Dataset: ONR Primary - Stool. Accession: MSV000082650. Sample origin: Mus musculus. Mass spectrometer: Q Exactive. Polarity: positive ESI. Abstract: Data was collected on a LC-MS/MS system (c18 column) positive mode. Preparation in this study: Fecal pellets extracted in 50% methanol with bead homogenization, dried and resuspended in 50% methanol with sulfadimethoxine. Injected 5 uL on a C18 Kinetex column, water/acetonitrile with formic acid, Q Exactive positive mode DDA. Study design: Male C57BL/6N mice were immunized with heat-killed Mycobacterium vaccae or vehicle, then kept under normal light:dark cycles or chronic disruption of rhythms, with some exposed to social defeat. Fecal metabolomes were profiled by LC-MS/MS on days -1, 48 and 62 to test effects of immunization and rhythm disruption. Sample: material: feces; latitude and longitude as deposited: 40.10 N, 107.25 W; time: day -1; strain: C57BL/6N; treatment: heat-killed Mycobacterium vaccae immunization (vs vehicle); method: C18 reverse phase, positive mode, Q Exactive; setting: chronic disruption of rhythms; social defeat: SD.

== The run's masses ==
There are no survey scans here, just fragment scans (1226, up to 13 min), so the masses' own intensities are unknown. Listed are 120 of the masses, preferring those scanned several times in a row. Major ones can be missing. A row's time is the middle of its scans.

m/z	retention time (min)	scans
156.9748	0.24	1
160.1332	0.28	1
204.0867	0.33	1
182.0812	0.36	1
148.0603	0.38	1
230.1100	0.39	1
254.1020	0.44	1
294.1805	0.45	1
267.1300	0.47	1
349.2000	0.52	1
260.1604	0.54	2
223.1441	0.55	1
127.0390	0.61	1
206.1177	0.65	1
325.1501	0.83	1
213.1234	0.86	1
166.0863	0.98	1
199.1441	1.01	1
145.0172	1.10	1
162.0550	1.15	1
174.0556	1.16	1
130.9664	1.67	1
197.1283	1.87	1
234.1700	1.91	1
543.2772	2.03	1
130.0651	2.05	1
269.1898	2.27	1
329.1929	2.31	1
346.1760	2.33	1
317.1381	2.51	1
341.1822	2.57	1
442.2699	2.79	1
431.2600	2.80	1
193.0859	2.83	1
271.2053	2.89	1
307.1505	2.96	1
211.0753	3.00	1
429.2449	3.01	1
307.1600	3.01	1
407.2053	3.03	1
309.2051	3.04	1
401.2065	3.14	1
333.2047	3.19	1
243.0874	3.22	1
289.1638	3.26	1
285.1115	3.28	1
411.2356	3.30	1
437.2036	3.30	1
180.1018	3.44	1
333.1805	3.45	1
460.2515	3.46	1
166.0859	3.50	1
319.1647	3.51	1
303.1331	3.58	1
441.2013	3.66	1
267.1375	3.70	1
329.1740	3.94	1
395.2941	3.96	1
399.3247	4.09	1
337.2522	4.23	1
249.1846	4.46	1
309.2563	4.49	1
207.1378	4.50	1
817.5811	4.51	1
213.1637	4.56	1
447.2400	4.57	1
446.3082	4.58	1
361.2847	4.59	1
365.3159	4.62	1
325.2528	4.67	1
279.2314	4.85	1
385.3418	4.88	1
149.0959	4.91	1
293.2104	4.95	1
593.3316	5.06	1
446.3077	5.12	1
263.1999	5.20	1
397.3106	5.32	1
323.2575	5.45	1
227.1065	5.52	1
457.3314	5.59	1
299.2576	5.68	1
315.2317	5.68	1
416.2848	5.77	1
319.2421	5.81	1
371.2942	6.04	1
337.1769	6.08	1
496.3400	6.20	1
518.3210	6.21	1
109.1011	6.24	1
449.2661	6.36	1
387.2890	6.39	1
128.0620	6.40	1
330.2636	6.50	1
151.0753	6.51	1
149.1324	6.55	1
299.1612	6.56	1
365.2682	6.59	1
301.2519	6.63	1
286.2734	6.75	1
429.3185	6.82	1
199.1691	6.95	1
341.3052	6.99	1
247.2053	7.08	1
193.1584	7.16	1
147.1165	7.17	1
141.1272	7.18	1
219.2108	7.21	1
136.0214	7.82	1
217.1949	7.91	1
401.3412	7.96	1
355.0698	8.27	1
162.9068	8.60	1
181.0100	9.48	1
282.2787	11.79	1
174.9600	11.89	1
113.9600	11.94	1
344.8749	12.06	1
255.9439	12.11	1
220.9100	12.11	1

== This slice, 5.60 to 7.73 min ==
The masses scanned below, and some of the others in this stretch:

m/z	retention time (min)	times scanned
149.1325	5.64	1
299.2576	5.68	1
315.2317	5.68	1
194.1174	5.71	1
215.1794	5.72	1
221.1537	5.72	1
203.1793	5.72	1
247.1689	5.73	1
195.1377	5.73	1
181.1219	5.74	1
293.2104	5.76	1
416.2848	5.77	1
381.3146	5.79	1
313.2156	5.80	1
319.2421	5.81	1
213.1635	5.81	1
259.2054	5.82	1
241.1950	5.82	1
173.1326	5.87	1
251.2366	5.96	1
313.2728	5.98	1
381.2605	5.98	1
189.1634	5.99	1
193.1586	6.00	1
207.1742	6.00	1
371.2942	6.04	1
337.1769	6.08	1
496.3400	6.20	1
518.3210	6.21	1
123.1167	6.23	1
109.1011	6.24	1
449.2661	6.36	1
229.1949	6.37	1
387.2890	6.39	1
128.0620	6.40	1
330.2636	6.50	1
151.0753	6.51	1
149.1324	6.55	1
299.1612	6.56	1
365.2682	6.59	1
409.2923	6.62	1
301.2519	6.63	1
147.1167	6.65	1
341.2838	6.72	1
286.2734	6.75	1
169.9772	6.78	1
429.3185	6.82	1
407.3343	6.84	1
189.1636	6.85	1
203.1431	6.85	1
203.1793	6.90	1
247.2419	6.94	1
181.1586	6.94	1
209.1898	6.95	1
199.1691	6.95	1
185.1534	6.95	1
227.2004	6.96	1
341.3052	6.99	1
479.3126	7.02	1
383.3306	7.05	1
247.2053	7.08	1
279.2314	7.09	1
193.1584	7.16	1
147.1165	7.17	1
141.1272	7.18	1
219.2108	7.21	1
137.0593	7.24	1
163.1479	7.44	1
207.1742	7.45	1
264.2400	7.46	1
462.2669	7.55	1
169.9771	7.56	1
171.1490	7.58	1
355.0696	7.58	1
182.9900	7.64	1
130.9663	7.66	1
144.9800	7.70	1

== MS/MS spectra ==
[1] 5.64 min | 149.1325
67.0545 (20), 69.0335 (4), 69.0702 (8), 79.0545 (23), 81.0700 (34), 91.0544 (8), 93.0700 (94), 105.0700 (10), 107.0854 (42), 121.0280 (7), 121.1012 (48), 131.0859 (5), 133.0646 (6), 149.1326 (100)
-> Composition C11H17+; not identified further.
Annotated peaks: m/z 67.0545 C5H7+ loss of C6H10; m/z 69.0702 C5H9+ loss of C6H8; m/z 79.0545 C6H7+ loss of C5H10; m/z 81.0700 C6H9+ loss of C5H8; m/z 91.0544 C7H7+ loss of C4H10; m/z 93.0700 C7H9+ loss of C4H8; m/z 105.0700 C8H9+ loss of C3H8; m/z 107.0854 C8H11+ loss of C3H6; m/z 121.1012 C9H13+ loss of C2H4; m/z 149.1326 C11H17+ precursor

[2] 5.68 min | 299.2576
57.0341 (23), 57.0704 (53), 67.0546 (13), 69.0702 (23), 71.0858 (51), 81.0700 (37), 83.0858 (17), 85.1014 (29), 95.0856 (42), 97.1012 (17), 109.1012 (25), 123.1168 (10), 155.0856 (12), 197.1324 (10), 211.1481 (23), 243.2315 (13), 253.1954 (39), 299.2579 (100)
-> Composition C18H35O3+; not identified further. Class: Glycerolipids.
Annotated peaks: m/z 57.0341 C3H5O+; m/z 57.0704 C4H9+; m/z 67.0546 C5H7+; m/z 69.0702 C5H9+; m/z 71.0858 C5H11+; m/z 81.0700 C6H9+; m/z 83.0858 C6H11+; m/z 85.1014 C6H13+; m/z 95.0856 C7H11+; m/z 97.1012 C7H13+; m/z 109.1012 C8H13+; m/z 123.1168 C9H15+; m/z 243.2315 C15H31O2+ loss of C3H4O; m/z 299.2579 C18H35O3+ precursor

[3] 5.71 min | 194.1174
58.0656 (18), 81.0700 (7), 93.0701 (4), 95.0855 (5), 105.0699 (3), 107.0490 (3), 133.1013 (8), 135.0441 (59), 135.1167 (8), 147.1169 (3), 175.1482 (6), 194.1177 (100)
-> Composition C11H16NO2+; not identified further.
Annotated peaks: m/z 58.0656 C3H8N+; m/z 81.0700 C6H9+; m/z 93.0701 C7H9+; m/z 95.0855 C7H11+ loss of C4H5NO2; m/z 105.0699 C8H9+ loss of C3H7NO2; m/z 107.0490 C7H7O+ loss of C4H9NO; m/z 133.1013 C10H13+ loss of CH3NO2; m/z 135.0441 C8H7O2+ loss of C3H9N; m/z 135.1167 C10H15+ loss of CHNO2; m/z 194.1177 C11H16NO2+ precursor

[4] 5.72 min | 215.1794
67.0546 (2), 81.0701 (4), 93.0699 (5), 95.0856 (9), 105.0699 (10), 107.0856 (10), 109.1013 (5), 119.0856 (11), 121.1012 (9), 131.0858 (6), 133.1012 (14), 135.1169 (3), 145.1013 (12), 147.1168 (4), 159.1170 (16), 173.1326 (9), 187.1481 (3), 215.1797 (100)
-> Composition C16H23+; not identified further.
Annotated peaks: m/z 67.0546 C5H7+; m/z 81.0701 C6H9+; m/z 93.0699 C7H9+; m/z 95.0856 C7H11+; m/z 105.0699 C8H9+; m/z 107.0856 C8H11+; m/z 109.1013 C8H13+; m/z 119.0856 C9H11+ loss of C7H12; m/z 121.1012 C9H13+ loss of C7H10; m/z 131.0858 C10H11+ loss of C6H12; m/z 133.1012 C10H13+ loss of C6H10; m/z 135.1169 C10H15+ loss of C6H8; m/z 145.1013 C11H13+ loss of C5H10; m/z 147.1168 C11H15+ loss of C5H8; m/z 159.1170 C12H15+ loss of C4H8; m/z 173.1326 C13H17+ loss of C3H6; m/z 187.1481 C14H19+ loss of C2H4; m/z 215.1797 C16H23+ precursor

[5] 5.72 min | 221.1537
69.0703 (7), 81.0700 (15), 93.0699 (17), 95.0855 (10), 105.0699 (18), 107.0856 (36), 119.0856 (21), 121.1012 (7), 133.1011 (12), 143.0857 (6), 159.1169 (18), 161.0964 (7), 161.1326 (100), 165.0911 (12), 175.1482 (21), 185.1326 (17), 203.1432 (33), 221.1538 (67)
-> Composition C14H21O2+; not identified further.
Annotated peaks: m/z 69.0703 C5H9+; m/z 81.0700 C6H9+; m/z 93.0699 C7H9+; m/z 95.0855 C7H11+; m/z 105.0699 C8H9+; m/z 107.0856 C8H11+; m/z 119.0856 C9H11+; m/z 121.1012 C9H13+; m/z 133.1011 C10H13+ loss of C4H8O2; m/z 143.0857 C11H11+; m/z 159.1169 C12H15+ loss of C2H6O2; m/z 161.0964 C11H13O+ loss of C3H8O; m/z 161.1326 C12H17+ loss of C2H4O2; m/z 165.0911 C10H13O2+ loss of C4H8; m/z 175.1482 C13H19+ loss of CH2O2; m/z 185.1326 C14H17+ loss of 2 H2O; m/z 203.1432 C14H19O+ loss of H2O; m/z 221.1538 C14H21O2+ precursor

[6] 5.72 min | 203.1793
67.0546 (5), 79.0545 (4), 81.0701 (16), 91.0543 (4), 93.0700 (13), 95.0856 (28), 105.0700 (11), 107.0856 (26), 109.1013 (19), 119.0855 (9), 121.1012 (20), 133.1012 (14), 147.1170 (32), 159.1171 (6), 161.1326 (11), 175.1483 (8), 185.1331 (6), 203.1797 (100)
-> Composition C15H23+; not identified further.
Annotated peaks: m/z 67.0546 C5H7+; m/z 79.0545 C6H7+; m/z 81.0701 C6H9+; m/z 91.0543 C7H7+; m/z 93.0700 C7H9+; m/z 95.0856 C7H11+; m/z 105.0700 C8H9+ loss of C7H14; m/z 107.0856 C8H11+ loss of C7H12; m/z 109.1013 C8H13+ loss of C7H10; m/z 119.0855 C9H11+ loss of C6H12; m/z 121.1012 C9H13+ loss of C6H10; m/z 133.1012 C10H13+ loss of C5H10; m/z 147.1170 C11H15+ loss of C4H8; m/z 159.1171 C12H15+ loss of C3H8; m/z 161.1326 C12H17+ loss of C3H6; m/z 175.1483 C13H19+ loss of C2H4; m/z 203.1797 C15H23+ precursor

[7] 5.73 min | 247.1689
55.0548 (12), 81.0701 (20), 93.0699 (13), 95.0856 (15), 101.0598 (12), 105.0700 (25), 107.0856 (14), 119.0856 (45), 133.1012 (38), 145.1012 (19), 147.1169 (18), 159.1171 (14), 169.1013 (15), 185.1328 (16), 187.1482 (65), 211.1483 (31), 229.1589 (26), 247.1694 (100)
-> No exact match. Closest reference: 7-methylidene-10-oxo-4-propan-2-ylundec-5-enoic acid, C=C(C=CC(CCC(=O)O)C(C)C)CCC(C)=O ([M+H-H2O]+ 235.1693), shifted by +12.0000 (+C). (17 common, 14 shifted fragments) Ion formula C16H23O2+. The scaffold is a hypothesis.
Annotated peaks: m/z 55.0548 C4H7+; m/z 81.0701 C6H9+; m/z 93.0699 C7H9+; m/z 95.0856 C7H11+; m/z 101.0598 C5H9O2+; m/z 105.0700 C8H9+; m/z 107.0856 C8H11+; m/z 119.0856 C9H11+; m/z 133.1012 C10H13+; m/z 145.1012 C11H13+; m/z 147.1169 C11H15+; m/z 159.1171 C12H15+ loss of C4H8O2; m/z 169.1013 C13H13+; m/z 185.1328 C14H17+ loss of C2H6O2; m/z 187.1482 C14H19+ loss of C2H4O2; m/z 211.1483 C16H19+ loss of 2 H2O; m/z 229.1589 C16H21O+ loss of H2O; m/z 247.1694 C16H23O2+ precursor

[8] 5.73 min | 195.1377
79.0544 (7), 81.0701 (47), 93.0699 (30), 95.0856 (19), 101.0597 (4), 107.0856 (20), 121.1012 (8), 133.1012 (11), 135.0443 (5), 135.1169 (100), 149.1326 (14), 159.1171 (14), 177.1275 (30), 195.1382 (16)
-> Composition C12H19O2+; not identified further.
Annotated peaks: m/z 79.0544 C6H7+; m/z 81.0701 C6H9+; m/z 93.0699 C7H9+; m/z 95.0856 C7H11+; m/z 101.0597 C5H9O2+ loss of C7H10; m/z 107.0856 C8H11+ loss of C4H8O2; m/z 121.1012 C9H13+ loss of C3H6O2; m/z 133.1012 C10H13+ loss of C2H6O2; m/z 135.1169 C10H15+ loss of C2H4O2; m/z 149.1326 C11H17+ loss of CH2O2; m/z 159.1171 C12H15+ loss of 2 H2O; m/z 177.1275 C12H17O+ loss of H2O; m/z 195.1382 C12H19O2+ precursor

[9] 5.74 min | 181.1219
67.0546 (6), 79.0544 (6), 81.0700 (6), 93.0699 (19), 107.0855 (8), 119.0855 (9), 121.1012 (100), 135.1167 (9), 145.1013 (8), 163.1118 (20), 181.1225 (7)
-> Likely formula C11H16O2 ([M+H]+, ion C11H17O2+).
Annotated peaks: m/z 67.0546 C5H7+; m/z 79.0544 C6H7+; m/z 81.0700 C6H9+; m/z 93.0699 C7H9+ loss of C4H8O2; m/z 107.0855 C8H11+ loss of C3H6O2; m/z 119.0855 C9H11+ loss of C2H6O2; m/z 121.1012 C9H13+ loss of C2H4O2; m/z 135.1167 C10H15+ loss of CH2O2; m/z 145.1013 C11H13+ loss of 2 H2O; m/z 163.1118 C11H15O+ loss of H2O; m/z 181.1225 C11H17O2+ precursor

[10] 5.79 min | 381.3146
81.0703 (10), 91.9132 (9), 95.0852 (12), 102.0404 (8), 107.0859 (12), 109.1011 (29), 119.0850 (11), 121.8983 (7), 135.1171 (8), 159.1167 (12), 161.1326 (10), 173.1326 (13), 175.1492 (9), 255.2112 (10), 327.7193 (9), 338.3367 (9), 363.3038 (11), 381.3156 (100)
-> Composition C27H41O+; not identified further.
Annotated peaks: m/z 81.0703 C6H9+; m/z 95.0852 C7H11+; m/z 107.0859 C8H11+; m/z 109.1011 C8H13+; m/z 119.0850 C9H11+; m/z 135.1171 C10H15+; m/z 159.1167 C12H15+; m/z 161.1326 C12H17+; m/z 173.1326 C13H17+; m/z 255.2112 C19H27+; m/z 363.3038 C27H39+ loss of H2O; m/z 381.3156 C27H41O+ precursor

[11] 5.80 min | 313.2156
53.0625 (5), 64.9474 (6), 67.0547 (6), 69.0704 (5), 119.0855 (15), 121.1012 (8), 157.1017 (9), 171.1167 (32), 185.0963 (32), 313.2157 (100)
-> Ion formula probably C21H29O2+.
Annotated peaks: m/z 67.0547 C5H7+; m/z 69.0704 C5H9+; m/z 119.0855 C9H11+; m/z 121.1012 C9H13+; m/z 157.1017 C12H13+; m/z 171.1167 C13H15+; m/z 185.0963 C13H13O+; m/z 313.2157 C21H29O2+ precursor

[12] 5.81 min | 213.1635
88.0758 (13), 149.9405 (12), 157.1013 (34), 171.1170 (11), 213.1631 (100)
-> Composition C16H21+; not identified further. Possibly formed in the source.
Annotated peaks: m/z 157.1013 C12H13+ loss of C4H8; m/z 171.1170 C13H15+ loss of C3H6; m/z 213.1631 C16H21+ precursor

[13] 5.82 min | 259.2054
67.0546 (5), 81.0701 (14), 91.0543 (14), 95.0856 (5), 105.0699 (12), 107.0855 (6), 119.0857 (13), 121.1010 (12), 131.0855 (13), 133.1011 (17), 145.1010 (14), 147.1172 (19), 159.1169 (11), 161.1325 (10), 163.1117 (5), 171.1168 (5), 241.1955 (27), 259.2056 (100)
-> Composition C18H27O+; not identified further.
Annotated peaks: m/z 67.0546 C5H7+; m/z 81.0701 C6H9+; m/z 91.0543 C7H7+; m/z 95.0856 C7H11+; m/z 105.0699 C8H9+; m/z 107.0855 C8H11+; m/z 119.0857 C9H11+; m/z 121.1010 C9H13+; m/z 131.0855 C10H11+; m/z 133.1011 C10H13+; m/z 145.1010 C11H13+; m/z 147.1172 C11H15+; m/z 159.1169 C12H15+; m/z 161.1325 C12H17+ loss of C6H10O; m/z 163.1117 C11H15O+ loss of C7H12; m/z 171.1168 C13H15+ loss of C5H12O; m/z 241.1955 C18H25+ loss of H2O; m/z 259.2056 C18H27O+ precursor

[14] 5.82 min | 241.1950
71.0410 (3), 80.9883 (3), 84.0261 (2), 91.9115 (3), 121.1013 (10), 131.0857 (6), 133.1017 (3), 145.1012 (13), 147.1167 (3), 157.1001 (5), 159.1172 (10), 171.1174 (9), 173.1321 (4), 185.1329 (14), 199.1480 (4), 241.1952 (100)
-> Composition C18H25+; not identified further.
Annotated peaks: m/z 121.1013 C9H13+; m/z 131.0857 C10H11+; m/z 133.1017 C10H13+; m/z 145.1012 C11H13+ loss of C7H12; m/z 147.1167 C11H15+ loss of C7H10; m/z 159.1172 C12H15+ loss of C6H10; m/z 171.1174 C13H15+ loss of C5H10; m/z 173.1321 C13H17+ loss of C5H8; m/z 185.1329 C14H17+ loss of C4H8; m/z 199.1480 C15H19+ loss of C3H6; m/z 241.1952 C18H25+ precursor

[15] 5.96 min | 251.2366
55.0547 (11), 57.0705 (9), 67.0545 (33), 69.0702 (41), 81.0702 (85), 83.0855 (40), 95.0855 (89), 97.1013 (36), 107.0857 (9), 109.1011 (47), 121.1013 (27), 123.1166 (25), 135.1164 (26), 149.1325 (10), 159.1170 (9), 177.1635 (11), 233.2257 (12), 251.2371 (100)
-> Composition C17H31O+; not identified further.
Annotated peaks: m/z 55.0547 C4H7+; m/z 57.0705 C4H9+; m/z 67.0545 C5H7+; m/z 69.0702 C5H9+; m/z 81.0702 C6H9+; m/z 83.0855 C6H11+; m/z 95.0855 C7H11+; m/z 97.1013 C7H13+; m/z 107.0857 C8H11+; m/z 109.1011 C8H13+; m/z 121.1013 C9H13+; m/z 123.1166 C9H15+; m/z 135.1164 C10H15+; m/z 149.1325 C11H17+; m/z 177.1635 C13H21+ loss of C4H10O; m/z 233.2257 C17H29+ loss of H2O; m/z 251.2371 C17H31O+ precursor

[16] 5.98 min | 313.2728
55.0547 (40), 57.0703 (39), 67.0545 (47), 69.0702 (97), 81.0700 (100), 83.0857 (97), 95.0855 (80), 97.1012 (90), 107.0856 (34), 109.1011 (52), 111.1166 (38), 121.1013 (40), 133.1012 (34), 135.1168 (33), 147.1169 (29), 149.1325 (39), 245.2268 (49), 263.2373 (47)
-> Composition C19H37O3+; not identified further. Class: Fatty Acyls.
Annotated peaks: m/z 55.0547 C4H7+; m/z 57.0703 C4H9+; m/z 67.0545 C5H7+; m/z 69.0702 C5H9+; m/z 81.0700 C6H9+; m/z 83.0857 C6H11+; m/z 95.0855 C7H11+; m/z 97.1012 C7H13+; m/z 107.0856 C8H11+; m/z 109.1011 C8H13+; m/z 111.1166 C8H15+; m/z 121.1013 C9H13+; m/z 133.1012 C10H13+; m/z 135.1168 C10H15+; m/z 147.1169 C11H15+; m/z 149.1325 C11H17+; m/z 245.2268 C18H29+; m/z 263.2373 C18H31O+

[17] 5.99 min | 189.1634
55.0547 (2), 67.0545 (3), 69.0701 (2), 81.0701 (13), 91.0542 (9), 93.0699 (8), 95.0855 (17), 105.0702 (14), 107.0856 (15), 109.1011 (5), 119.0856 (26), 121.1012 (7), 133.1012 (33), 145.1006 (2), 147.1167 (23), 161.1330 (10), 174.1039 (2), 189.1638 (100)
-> Composition C14H21+; not identified further.
Annotated peaks: m/z 55.0547 C4H7+; m/z 67.0545 C5H7+; m/z 69.0701 C5H9+; m/z 81.0701 C6H9+; m/z 91.0542 C7H7+ loss of C7H14; m/z 93.0699 C7H9+ loss of C7H12; m/z 95.0855 C7H11+ loss of C7H10; m/z 105.0702 C8H9+ loss of C6H12; m/z 107.0856 C8H11+ loss of C6H10; m/z 109.1011 C8H13+ loss of C6H8; m/z 119.0856 C9H11+ loss of C5H10; m/z 121.1012 C9H13+ loss of C5H8; m/z 133.1012 C10H13+ loss of C4H8; m/z 145.1006 C11H13+ loss of C3H8; m/z 147.1167 C11H15+ loss of C3H6; m/z 161.1330 C12H17+ loss of C2H4; m/z 189.1638 C14H21+ precursor

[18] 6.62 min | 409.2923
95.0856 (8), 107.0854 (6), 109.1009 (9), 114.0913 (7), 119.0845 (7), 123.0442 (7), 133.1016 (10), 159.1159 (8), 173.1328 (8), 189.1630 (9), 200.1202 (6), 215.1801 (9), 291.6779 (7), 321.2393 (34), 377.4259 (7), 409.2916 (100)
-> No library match. No confident formula. Low-mass fragments fit 173.1328 C13H17+, 133.1016 C10H13+, 123.0442 C7H7O2+, 114.0913 C6H12NO+, 109.1009 C8H13+, 107.0854 C8H11+, 95.0856 C7H11+.

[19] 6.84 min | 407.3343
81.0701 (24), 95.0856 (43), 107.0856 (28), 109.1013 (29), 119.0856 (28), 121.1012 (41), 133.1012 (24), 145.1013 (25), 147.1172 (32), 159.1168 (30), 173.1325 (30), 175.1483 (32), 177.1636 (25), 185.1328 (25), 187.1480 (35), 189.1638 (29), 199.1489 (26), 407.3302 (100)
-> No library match. Tentative formulas, best first: C26H47OS+ 0.51. Assuming C26H47OS+: fragment formulas: 199.1489 C15H19+, 189.1638 C14H21+, 187.1480 C14H19+, 185.1328 C14H17+, 177.1636 C13H21+, 175.1483 C13H19+, 173.1325 C13H17+, 159.1168 C12H15+, 147.1172 C11H15+, 145.1013 C11H13+, 133.1012 C10H13+, 121.1012 C9H13+, 119.0856 C9H11+, 109.1013 C8H13+, 107.0856 C8H11+, 95.0856 C7H11+, 81.0701 C6H9+.

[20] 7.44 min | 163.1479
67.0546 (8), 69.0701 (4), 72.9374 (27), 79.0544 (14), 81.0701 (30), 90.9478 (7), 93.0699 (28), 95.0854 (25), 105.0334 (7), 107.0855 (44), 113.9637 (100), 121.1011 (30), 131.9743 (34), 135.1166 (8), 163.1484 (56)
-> Composition C12H19+; not identified further.
Annotated peaks: m/z 67.0546 C5H7+ loss of C7H12; m/z 69.0701 C5H9+ loss of C7H10; m/z 79.0544 C6H7+ loss of C6H12; m/z 81.0701 C6H9+ loss of C6H10; m/z 93.0699 C7H9+ loss of C5H10; m/z 95.0854 C7H11+ loss of C5H8; m/z 107.0855 C8H11+ loss of C4H8; m/z 121.1011 C9H13+ loss of C3H6; m/z 135.1166 C10H15+ loss of C2H4; m/z 163.1484 C12H19+ precursor

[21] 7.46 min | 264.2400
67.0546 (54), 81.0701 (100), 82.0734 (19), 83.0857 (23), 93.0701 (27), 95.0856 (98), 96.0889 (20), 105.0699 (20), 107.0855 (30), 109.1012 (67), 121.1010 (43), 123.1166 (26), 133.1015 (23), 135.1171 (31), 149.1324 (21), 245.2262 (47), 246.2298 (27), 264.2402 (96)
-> A weak lead: FA 18:2, C18H32O2, [M+H-H2O]+. The selected precursor is its M+1 isotope peak.

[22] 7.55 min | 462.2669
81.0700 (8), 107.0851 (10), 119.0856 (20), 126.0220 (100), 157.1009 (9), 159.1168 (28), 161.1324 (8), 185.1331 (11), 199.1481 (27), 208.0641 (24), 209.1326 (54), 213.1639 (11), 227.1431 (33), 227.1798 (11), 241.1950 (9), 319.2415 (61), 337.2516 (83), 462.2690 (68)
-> Ion formula probably C26H40NO4S+.
Annotated peaks: m/z 81.0700 C6H9+; m/z 107.0851 C8H11+; m/z 119.0856 C9H11+; m/z 126.0220 C2H8NO3S+; m/z 157.1009 C12H13+; m/z 159.1168 C12H15+; m/z 161.1324 C12H17+; m/z 185.1331 C14H17+; m/z 199.1481 C15H19+; m/z 208.0641 C7H14NO4S+; m/z 209.1326 C16H17+; m/z 213.1639 C16H21+; m/z 227.1431 C16H19O+; m/z 227.1798 C17H23+; m/z 241.1950 C18H25+; m/z 319.2415 C24H31+; m/z 337.2516 C24H33O+; m/z 462.2690 C26H40NO4S+ precursor

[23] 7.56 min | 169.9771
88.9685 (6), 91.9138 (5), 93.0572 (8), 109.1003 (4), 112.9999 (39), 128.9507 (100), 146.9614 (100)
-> Reads as inorganic or metal-containing ion.

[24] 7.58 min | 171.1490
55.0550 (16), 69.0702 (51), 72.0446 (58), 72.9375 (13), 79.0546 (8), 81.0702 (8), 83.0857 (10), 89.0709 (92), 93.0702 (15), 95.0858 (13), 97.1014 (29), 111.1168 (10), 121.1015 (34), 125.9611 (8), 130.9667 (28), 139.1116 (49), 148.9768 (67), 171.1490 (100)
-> Likely formula C9H18N2O ([M+H]+, ion C9H19N2O+).
Chance of each structure for C9H18N2O [M+H]+: 3-cyclohexylpropanehydrazide, NNC(=O)CCC1CCCCC1: 0.13; 3-Cyclohexyl-1,1-dimethylurea, CN(C)C(=O)NC1CCCCC1: 0.06; not listed: 0.81
Annotated peaks: m/z 55.0550 C4H7+; m/z 69.0702 C5H9+; m/z 72.0446 C3H6NO+ loss of C6H13N; m/z 79.0546 C6H7+; m/z 81.0702 C6H9+ loss of C3H10N2O; m/z 83.0857 C6H11+ loss of C3H8N2O; m/z 89.0709 C3H9N2O+ loss of C6H10; m/z 93.0702 C7H9+; m/z 95.0858 C7H11+ loss of C2H8N2O; m/z 97.1014 C7H13+ loss of C2H6N2O; m/z 111.1168 C8H15+ loss of CH4N2O; m/z 171.1490 C9H19N2O+ precursor

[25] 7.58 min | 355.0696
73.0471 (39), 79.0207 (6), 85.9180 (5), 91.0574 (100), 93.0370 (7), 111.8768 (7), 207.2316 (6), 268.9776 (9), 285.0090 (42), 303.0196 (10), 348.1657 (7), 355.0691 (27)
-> Reads as siloxane background ion.

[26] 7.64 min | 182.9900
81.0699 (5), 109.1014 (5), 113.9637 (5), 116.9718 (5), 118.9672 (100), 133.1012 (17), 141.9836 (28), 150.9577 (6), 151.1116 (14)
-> Reads as inorganic or metal-containing ion.

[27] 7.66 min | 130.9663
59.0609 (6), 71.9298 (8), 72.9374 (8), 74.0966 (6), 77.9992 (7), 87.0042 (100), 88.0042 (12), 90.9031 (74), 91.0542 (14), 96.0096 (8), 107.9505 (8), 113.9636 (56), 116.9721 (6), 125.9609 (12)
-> Reads as inorganic or metal-containing ion.

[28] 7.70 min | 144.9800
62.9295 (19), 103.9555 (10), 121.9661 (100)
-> Reads as inorganic or metal-containing ion. A better scan would help confirm this.

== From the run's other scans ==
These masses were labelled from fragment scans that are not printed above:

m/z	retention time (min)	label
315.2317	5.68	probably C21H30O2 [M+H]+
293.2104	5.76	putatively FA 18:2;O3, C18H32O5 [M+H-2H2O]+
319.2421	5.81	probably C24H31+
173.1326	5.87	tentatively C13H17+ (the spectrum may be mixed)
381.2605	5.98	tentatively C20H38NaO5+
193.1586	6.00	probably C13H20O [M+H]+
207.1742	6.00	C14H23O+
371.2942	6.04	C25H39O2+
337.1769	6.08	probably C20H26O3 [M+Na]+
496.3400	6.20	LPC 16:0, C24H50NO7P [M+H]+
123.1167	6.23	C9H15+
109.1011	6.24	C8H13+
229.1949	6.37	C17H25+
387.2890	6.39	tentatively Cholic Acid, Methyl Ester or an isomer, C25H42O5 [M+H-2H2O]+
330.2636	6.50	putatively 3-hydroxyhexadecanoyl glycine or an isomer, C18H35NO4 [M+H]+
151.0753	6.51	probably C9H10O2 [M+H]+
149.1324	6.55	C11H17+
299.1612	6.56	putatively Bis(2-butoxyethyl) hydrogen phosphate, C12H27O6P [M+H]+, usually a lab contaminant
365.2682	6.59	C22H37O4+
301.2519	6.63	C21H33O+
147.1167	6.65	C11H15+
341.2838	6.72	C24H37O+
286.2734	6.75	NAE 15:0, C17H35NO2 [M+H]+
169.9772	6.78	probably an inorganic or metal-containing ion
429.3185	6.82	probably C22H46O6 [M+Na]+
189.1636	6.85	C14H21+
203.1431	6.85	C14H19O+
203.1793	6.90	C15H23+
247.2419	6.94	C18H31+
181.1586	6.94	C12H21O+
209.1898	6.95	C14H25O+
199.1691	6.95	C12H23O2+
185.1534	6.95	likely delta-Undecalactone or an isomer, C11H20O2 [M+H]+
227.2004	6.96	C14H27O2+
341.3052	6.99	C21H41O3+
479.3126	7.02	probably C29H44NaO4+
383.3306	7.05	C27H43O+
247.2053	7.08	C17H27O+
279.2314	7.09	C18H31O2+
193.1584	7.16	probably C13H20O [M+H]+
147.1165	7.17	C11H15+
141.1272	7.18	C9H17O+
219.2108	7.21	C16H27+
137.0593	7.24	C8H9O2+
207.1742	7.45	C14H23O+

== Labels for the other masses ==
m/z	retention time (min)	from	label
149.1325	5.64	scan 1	C11H17+
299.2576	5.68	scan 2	C18H35O3+
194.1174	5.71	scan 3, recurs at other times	C11H16NO2+ (perhaps background, or a peak's tail)
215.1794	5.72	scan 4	C16H23+
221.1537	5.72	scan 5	C14H21O2+
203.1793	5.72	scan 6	C15H23+
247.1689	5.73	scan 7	C16H23O2+
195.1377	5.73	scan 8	C12H19O2+
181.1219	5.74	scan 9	probably C11H16O2 [M+H]+
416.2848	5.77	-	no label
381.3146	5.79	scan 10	C27H41O+
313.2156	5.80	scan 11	tentatively C21H29O2+
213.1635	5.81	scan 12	C16H21+
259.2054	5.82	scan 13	C18H27O+
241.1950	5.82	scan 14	C18H25+
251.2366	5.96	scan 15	C17H31O+
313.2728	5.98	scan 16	C19H37O3+
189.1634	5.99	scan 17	C14H21+
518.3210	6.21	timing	probably [M+Na]+ of the molecule that gives 496.3400 (LPC 16:0)
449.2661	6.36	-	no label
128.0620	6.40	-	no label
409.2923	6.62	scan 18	no label
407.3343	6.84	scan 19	no label
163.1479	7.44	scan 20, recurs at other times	C12H19+ (perhaps background, or a peak's tail)
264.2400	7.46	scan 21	perhaps an isotope peak of C18H31O+
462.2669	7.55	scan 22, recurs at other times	tentatively C26H40NO4S+ (perhaps background, or a peak's tail)
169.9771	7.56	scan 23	probably an inorganic or metal-containing ion
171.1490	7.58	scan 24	probably C9H18N2O [M+H]+
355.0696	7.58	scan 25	probably a siloxane background ion
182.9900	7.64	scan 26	probably an inorganic or metal-containing ion
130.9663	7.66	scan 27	probably an inorganic or metal-containing ion
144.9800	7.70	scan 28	probably an inorganic or metal-containing ion

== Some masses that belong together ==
- At 6.20 min, 2 masses probably come from one molecule, LPC 16:0 (C24H50NO7P): 496.3400 [M+H]+ and 518.3210 [M+Na]+.